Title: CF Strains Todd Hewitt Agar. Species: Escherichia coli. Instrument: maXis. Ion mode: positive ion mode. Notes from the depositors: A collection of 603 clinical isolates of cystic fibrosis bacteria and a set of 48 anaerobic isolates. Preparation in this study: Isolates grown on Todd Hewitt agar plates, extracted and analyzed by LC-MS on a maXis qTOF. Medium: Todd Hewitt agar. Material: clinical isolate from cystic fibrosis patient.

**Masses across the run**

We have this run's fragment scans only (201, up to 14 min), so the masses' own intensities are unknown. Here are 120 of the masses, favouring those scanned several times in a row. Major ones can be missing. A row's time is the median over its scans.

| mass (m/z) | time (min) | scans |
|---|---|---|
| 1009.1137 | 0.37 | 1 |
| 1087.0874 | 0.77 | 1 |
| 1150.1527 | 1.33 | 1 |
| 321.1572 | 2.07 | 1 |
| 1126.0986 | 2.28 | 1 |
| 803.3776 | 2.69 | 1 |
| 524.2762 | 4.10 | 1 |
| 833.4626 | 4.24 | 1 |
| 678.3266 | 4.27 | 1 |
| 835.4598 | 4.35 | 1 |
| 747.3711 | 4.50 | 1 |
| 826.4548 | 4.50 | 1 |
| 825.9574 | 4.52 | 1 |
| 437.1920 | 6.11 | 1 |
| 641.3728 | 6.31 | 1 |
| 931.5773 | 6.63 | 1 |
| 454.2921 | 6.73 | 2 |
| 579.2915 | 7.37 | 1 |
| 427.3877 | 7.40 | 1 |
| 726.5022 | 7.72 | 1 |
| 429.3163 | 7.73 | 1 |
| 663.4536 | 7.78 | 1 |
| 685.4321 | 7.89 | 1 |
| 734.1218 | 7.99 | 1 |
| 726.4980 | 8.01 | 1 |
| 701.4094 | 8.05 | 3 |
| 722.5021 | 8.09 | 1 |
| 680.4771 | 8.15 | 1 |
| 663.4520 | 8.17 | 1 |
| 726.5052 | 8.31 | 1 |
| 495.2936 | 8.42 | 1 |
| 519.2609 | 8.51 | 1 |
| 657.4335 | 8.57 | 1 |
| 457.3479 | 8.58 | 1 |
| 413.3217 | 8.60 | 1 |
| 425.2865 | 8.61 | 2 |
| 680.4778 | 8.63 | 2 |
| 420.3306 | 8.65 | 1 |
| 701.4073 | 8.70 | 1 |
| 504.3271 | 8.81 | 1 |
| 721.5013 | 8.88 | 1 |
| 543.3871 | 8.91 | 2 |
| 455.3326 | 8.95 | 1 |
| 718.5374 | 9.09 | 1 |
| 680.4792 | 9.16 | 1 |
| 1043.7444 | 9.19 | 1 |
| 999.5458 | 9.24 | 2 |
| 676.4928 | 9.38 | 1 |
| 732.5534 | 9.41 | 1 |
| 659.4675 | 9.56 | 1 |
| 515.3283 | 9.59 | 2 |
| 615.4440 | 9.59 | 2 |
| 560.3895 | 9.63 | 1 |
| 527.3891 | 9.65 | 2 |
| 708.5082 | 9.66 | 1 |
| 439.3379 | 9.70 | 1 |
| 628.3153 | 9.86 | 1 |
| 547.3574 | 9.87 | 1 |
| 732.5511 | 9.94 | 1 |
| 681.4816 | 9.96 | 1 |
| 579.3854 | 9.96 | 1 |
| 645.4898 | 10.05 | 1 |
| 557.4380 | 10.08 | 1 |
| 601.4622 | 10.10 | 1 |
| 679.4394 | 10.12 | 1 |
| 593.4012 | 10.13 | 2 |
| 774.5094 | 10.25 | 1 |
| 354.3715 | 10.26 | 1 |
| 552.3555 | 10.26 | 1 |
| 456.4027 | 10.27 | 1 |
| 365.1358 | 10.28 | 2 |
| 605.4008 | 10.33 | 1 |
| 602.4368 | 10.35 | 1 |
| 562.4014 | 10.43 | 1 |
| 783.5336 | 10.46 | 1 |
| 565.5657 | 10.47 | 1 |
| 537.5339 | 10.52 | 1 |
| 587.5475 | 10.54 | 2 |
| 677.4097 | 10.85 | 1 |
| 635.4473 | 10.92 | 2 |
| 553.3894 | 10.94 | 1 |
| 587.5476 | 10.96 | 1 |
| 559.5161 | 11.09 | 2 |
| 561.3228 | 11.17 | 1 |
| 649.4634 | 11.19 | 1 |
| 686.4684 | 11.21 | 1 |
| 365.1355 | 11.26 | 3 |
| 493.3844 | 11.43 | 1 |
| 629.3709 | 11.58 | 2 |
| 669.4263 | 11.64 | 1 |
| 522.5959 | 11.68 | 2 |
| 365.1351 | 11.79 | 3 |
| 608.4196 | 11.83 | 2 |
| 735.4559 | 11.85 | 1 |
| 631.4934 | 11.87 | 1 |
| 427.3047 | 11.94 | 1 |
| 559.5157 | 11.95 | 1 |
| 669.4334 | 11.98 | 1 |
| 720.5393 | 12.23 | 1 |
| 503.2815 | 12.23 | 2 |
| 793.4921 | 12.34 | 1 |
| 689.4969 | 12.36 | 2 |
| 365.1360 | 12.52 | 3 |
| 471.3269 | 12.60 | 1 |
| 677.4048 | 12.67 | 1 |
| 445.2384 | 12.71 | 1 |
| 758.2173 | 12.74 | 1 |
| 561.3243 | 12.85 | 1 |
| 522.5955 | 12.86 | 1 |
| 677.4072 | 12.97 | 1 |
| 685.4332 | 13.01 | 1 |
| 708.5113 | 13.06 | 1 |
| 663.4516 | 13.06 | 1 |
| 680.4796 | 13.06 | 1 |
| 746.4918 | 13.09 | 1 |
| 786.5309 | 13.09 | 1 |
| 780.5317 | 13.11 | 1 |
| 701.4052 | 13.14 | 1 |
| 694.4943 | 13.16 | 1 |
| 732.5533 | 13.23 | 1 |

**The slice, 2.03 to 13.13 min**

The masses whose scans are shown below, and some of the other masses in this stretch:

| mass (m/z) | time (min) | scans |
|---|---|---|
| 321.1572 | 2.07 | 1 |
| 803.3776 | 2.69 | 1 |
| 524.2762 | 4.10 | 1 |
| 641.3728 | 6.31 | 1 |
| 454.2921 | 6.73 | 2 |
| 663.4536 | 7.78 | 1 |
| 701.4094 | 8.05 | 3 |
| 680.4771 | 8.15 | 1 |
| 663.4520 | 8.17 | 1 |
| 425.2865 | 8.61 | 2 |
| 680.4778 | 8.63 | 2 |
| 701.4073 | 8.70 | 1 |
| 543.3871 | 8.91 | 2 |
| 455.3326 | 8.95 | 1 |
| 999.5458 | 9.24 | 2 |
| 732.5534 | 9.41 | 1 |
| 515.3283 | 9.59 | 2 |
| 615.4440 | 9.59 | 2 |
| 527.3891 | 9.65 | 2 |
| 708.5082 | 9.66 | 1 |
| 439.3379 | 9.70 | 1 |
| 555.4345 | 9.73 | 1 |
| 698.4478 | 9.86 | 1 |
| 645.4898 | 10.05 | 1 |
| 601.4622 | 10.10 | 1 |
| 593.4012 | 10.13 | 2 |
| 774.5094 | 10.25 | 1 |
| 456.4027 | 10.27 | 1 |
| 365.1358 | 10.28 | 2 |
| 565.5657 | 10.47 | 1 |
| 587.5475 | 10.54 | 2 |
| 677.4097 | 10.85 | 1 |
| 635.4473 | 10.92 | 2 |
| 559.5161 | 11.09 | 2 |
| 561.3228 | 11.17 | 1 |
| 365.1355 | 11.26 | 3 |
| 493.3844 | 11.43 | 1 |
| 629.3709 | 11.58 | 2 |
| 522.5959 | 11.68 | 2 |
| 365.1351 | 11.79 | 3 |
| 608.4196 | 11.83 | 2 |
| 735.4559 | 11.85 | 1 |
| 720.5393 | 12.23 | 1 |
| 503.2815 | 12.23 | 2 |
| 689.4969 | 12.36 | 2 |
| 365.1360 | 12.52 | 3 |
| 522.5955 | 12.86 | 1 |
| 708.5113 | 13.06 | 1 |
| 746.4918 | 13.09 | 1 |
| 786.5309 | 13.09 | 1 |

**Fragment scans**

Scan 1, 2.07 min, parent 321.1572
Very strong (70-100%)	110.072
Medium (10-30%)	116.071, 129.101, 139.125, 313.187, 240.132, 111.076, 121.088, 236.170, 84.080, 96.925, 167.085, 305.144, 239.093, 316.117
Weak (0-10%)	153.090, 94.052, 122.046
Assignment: Low-mass fragments fit 116.071 C5H10NO2+, 84.080 C5H10N+. Formula: undetermined. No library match.

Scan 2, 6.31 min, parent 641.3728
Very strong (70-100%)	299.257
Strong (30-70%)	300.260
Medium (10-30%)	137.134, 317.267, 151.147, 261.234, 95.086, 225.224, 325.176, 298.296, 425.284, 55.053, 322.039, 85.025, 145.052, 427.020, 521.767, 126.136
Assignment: Neutral losses: C12H20O10 to 317.267. Tentative composition C30H57O14+. The call may need more than this one scan.

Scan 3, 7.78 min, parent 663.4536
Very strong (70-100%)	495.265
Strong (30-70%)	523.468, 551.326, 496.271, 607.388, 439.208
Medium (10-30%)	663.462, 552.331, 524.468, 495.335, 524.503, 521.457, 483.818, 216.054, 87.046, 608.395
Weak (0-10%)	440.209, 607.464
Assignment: Neutral losses: C4H8 to 607.388. C42H64O4P+; most likely C42H63O4P as [M+H]+. No structure assigned. Estimated probability 0.81. Class: Organic phosphoric acids and derivatives.
Chance of each structure for C42H63O4P [M+H]+:
  Tris(2,4-di-tert-butylphenyl)phosphate, CC(C)(C)c1ccc(OP(=O)(Oc2ccc(C(C)(C)C)cc2C(C)(C)C)Oc2ccc(C(C)(C)C)cc2C(C)(C)C)c(C(C)(C)C)c1: 21%
  tris(2,6-ditert-butylphenyl) phosphate, CC(C)(C)c1cccc(C(C)(C)C)c1OP(=O)(Oc1c(C(C)(C)C)cccc1C(C)(C)C)Oc1c(C(C)(C)C)cccc1C(C)(C)C: 6%
  none of these: 73%

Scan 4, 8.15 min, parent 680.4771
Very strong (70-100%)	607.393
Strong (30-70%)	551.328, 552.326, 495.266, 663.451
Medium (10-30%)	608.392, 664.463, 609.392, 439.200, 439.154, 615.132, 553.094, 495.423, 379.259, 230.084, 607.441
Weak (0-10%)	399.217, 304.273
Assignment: Neutral losses: NH3 to 663.451. Tentative composition C42H67NO4P+. Estimated probability 0.58.

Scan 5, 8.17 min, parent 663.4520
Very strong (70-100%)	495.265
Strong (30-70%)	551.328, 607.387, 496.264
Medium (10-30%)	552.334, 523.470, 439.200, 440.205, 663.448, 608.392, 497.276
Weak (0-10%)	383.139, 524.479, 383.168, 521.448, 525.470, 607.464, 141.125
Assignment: Tentative: Tris(2,4-di-tert-butylphenyl)phosphate (C42H63O4P, [M+H]+), CC(C)(C)c1ccc(OP(=O)(Oc2ccc(C(C)(C)C)cc2C(C)(C)C)Oc2ccc(C(C)(C)C)cc2C(C)(C)C)c(C(C)(C)C)c1, or a close isomer.

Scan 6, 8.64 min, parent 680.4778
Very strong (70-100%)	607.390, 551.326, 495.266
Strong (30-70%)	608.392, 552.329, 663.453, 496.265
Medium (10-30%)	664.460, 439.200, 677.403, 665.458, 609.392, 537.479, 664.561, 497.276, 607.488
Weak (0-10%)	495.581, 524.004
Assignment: Neutral losses: NH3 to 663.453. Likely Tris(2,4-di-tert-butylphenyl)phosphate, CC(C)(C)c1ccc(OP(=O)(Oc2ccc(C(C)(C)C)cc2C(C)(C)C)Oc2ccc(C(C)(C)C)cc2C(C)(C)C)c(C(C)(C)C)c1 or a close isomer (C42H63O4P, [M+NH4]+). Estimated probability 0.83.
Chance of each structure for C42H63O4P [M+NH4]+:
  Tris(2,4-di-tert-butylphenyl)phosphate, CC(C)(C)c1ccc(OP(=O)(Oc2ccc(C(C)(C)C)cc2C(C)(C)C)Oc2ccc(C(C)(C)C)cc2C(C)(C)C)c(C(C)(C)C)c1: 39%
  none of these: 61%

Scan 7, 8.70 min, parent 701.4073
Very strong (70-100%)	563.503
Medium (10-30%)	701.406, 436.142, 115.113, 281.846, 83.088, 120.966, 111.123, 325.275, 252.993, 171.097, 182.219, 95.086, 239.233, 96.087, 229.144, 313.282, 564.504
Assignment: Comes out with scan 6, and together they fit one molecule, C42H63O4P, as [M+NH4]+ there and [M+K]+ here. Without that clue: Low-mass fragments fit 95.086 C7H11+. Formula: undetermined. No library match.

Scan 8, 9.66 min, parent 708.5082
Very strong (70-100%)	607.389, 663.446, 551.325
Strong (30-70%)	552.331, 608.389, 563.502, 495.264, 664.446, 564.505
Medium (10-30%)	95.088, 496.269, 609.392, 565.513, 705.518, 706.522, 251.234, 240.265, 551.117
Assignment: Neutral losses: C2H7N to 663.446. Formula: undetermined. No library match.

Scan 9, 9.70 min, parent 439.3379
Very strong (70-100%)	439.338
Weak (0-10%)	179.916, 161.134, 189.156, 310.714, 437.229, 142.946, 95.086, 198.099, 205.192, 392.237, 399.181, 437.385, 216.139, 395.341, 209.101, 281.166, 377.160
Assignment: Tentative composition C24H48NaO5+. This ion alone may not settle the call.

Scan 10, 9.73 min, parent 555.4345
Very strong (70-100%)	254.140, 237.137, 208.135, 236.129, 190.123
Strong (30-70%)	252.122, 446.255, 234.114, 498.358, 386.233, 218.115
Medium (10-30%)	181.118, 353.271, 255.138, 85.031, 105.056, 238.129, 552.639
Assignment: Tentative composition C31H59N2O6+. This ion alone may not settle the call.

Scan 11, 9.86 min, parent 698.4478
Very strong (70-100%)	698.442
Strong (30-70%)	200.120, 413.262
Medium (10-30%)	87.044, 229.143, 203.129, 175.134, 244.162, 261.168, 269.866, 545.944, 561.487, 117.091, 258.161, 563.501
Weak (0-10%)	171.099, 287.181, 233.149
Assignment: Low-mass fragments fit 87.044 C4H7O2+. Formula: undetermined. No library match.

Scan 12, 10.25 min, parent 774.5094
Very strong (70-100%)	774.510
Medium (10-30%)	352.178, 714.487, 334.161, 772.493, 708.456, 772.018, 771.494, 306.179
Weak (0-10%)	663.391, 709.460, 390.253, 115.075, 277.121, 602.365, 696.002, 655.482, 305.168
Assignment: Neutral losses: C2H4O2 to 714.487. Formula: undetermined. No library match.

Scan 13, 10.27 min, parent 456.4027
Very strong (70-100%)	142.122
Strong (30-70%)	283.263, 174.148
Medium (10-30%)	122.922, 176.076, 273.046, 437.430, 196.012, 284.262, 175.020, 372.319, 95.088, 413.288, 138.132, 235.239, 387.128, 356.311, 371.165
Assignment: Tentative composition C27H54NO4+. Some main peaks are unassigned, so the spectrum may be mixed.

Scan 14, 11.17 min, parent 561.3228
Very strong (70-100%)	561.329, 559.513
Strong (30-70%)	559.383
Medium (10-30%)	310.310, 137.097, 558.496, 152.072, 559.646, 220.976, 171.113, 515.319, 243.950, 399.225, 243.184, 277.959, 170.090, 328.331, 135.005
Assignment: Neutral losses: CH2O2 to 515.319. Low-mass fragments fit 137.097 C9H13O+. Formula: undetermined. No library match.

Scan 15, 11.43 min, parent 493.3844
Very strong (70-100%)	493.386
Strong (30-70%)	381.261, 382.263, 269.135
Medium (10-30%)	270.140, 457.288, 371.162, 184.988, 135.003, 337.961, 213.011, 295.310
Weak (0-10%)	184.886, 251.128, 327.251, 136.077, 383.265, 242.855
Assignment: Tentative composition C28H54NaO5+. This scan alone may not settle the call.

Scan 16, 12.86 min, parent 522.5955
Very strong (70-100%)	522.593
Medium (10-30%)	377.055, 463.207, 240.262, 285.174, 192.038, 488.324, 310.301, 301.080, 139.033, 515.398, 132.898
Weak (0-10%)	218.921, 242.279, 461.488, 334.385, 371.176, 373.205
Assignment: Tentative composition C36H76N+. This scan alone may not settle the call.

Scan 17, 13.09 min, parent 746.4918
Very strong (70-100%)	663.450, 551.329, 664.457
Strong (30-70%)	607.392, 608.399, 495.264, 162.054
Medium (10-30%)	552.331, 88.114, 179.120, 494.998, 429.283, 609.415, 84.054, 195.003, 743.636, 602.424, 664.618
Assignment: Low-mass fragments fit 84.054 C3H6N3+. Formula: undetermined. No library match.

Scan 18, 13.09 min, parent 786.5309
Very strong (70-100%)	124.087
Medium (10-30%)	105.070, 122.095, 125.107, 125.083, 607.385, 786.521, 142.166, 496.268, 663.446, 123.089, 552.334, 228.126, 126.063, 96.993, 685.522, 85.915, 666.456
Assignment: Low-mass fragments fit 125.107 C7H13N2+, 105.070 C8H9+. Formula: undetermined. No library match.

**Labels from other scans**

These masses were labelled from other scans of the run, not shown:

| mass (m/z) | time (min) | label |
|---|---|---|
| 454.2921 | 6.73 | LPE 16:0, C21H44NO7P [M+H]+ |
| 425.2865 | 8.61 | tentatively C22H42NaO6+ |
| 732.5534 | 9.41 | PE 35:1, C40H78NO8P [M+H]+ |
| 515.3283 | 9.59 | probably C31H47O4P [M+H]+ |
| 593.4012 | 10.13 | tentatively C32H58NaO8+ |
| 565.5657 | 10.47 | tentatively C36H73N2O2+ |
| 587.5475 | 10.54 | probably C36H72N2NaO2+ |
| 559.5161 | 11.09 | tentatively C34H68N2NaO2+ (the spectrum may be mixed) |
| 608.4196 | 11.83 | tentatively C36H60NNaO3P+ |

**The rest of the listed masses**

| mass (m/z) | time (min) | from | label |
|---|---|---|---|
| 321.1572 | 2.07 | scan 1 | unknown |
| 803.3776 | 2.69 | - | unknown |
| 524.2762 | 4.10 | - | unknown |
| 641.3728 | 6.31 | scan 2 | tentatively C30H57O14+ |
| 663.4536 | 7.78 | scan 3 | probably C42H63O4P [M+H]+ |
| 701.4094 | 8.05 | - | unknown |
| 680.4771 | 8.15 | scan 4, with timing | probably [M+NH4]+ of the molecule that gives 663.4520 (tentatively Tris(2,4-di-tert-butylphenyl)phosphate or an isomer), usually a lab contaminant |
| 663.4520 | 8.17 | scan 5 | tentatively Tris(2,4-di-tert-butylphenyl)phosphate or an isomer, C42H63O4P [M+H]+, usually a lab contaminant |
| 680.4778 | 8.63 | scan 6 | likely Tris(2,4-di-tert-butylphenyl)phosphate or an isomer, C42H63O4P [M+NH4]+, usually a lab contaminant |
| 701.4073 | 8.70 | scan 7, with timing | probably [M+K]+ of the molecule that gives 680.4778 (likely Tris(2,4-di-tert-butylphenyl)phosphate or an isomer), usually a lab contaminant |
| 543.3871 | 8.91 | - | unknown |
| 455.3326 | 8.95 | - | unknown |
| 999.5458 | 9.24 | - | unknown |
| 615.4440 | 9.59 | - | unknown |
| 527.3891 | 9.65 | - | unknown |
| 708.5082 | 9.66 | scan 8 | unknown |
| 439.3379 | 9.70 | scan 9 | tentatively C24H48NaO5+ |
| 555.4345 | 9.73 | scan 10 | tentatively C31H59N2O6+ |
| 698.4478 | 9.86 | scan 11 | unknown |
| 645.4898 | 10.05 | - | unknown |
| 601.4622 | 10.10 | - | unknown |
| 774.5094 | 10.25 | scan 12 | unknown |
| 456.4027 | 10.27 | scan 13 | tentatively C27H54NO4+ (the spectrum may be mixed) |
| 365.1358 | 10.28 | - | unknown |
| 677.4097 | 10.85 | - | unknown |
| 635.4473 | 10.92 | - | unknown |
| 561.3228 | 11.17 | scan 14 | unknown |
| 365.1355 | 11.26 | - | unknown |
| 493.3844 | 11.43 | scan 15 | tentatively C28H54NaO5+ |
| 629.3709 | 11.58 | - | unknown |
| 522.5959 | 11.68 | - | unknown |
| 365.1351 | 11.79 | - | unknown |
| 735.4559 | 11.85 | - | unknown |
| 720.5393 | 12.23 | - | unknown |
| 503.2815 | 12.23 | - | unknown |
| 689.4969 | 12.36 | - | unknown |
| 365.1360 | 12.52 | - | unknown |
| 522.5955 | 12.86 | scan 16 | tentatively C36H76N+ |
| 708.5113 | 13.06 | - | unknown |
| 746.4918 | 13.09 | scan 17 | unknown |
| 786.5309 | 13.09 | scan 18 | unknown |

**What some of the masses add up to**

- At 8.17 min, 2 masses probably come from one molecule, tentatively Tris(2,4-di-tert-butylphenyl)phosphate or an isomer (C42H63O4P), usually a lab contaminant: 663.4520 [M+H]+ and 680.4771 [M+NH4]+.
- At 8.63 min, 2 masses probably come from one molecule, likely Tris(2,4-di-tert-butylphenyl)phosphate or an isomer (C42H63O4P), usually a lab contaminant: 680.4778 [M+NH4]+ and 701.4073 [M+K]+.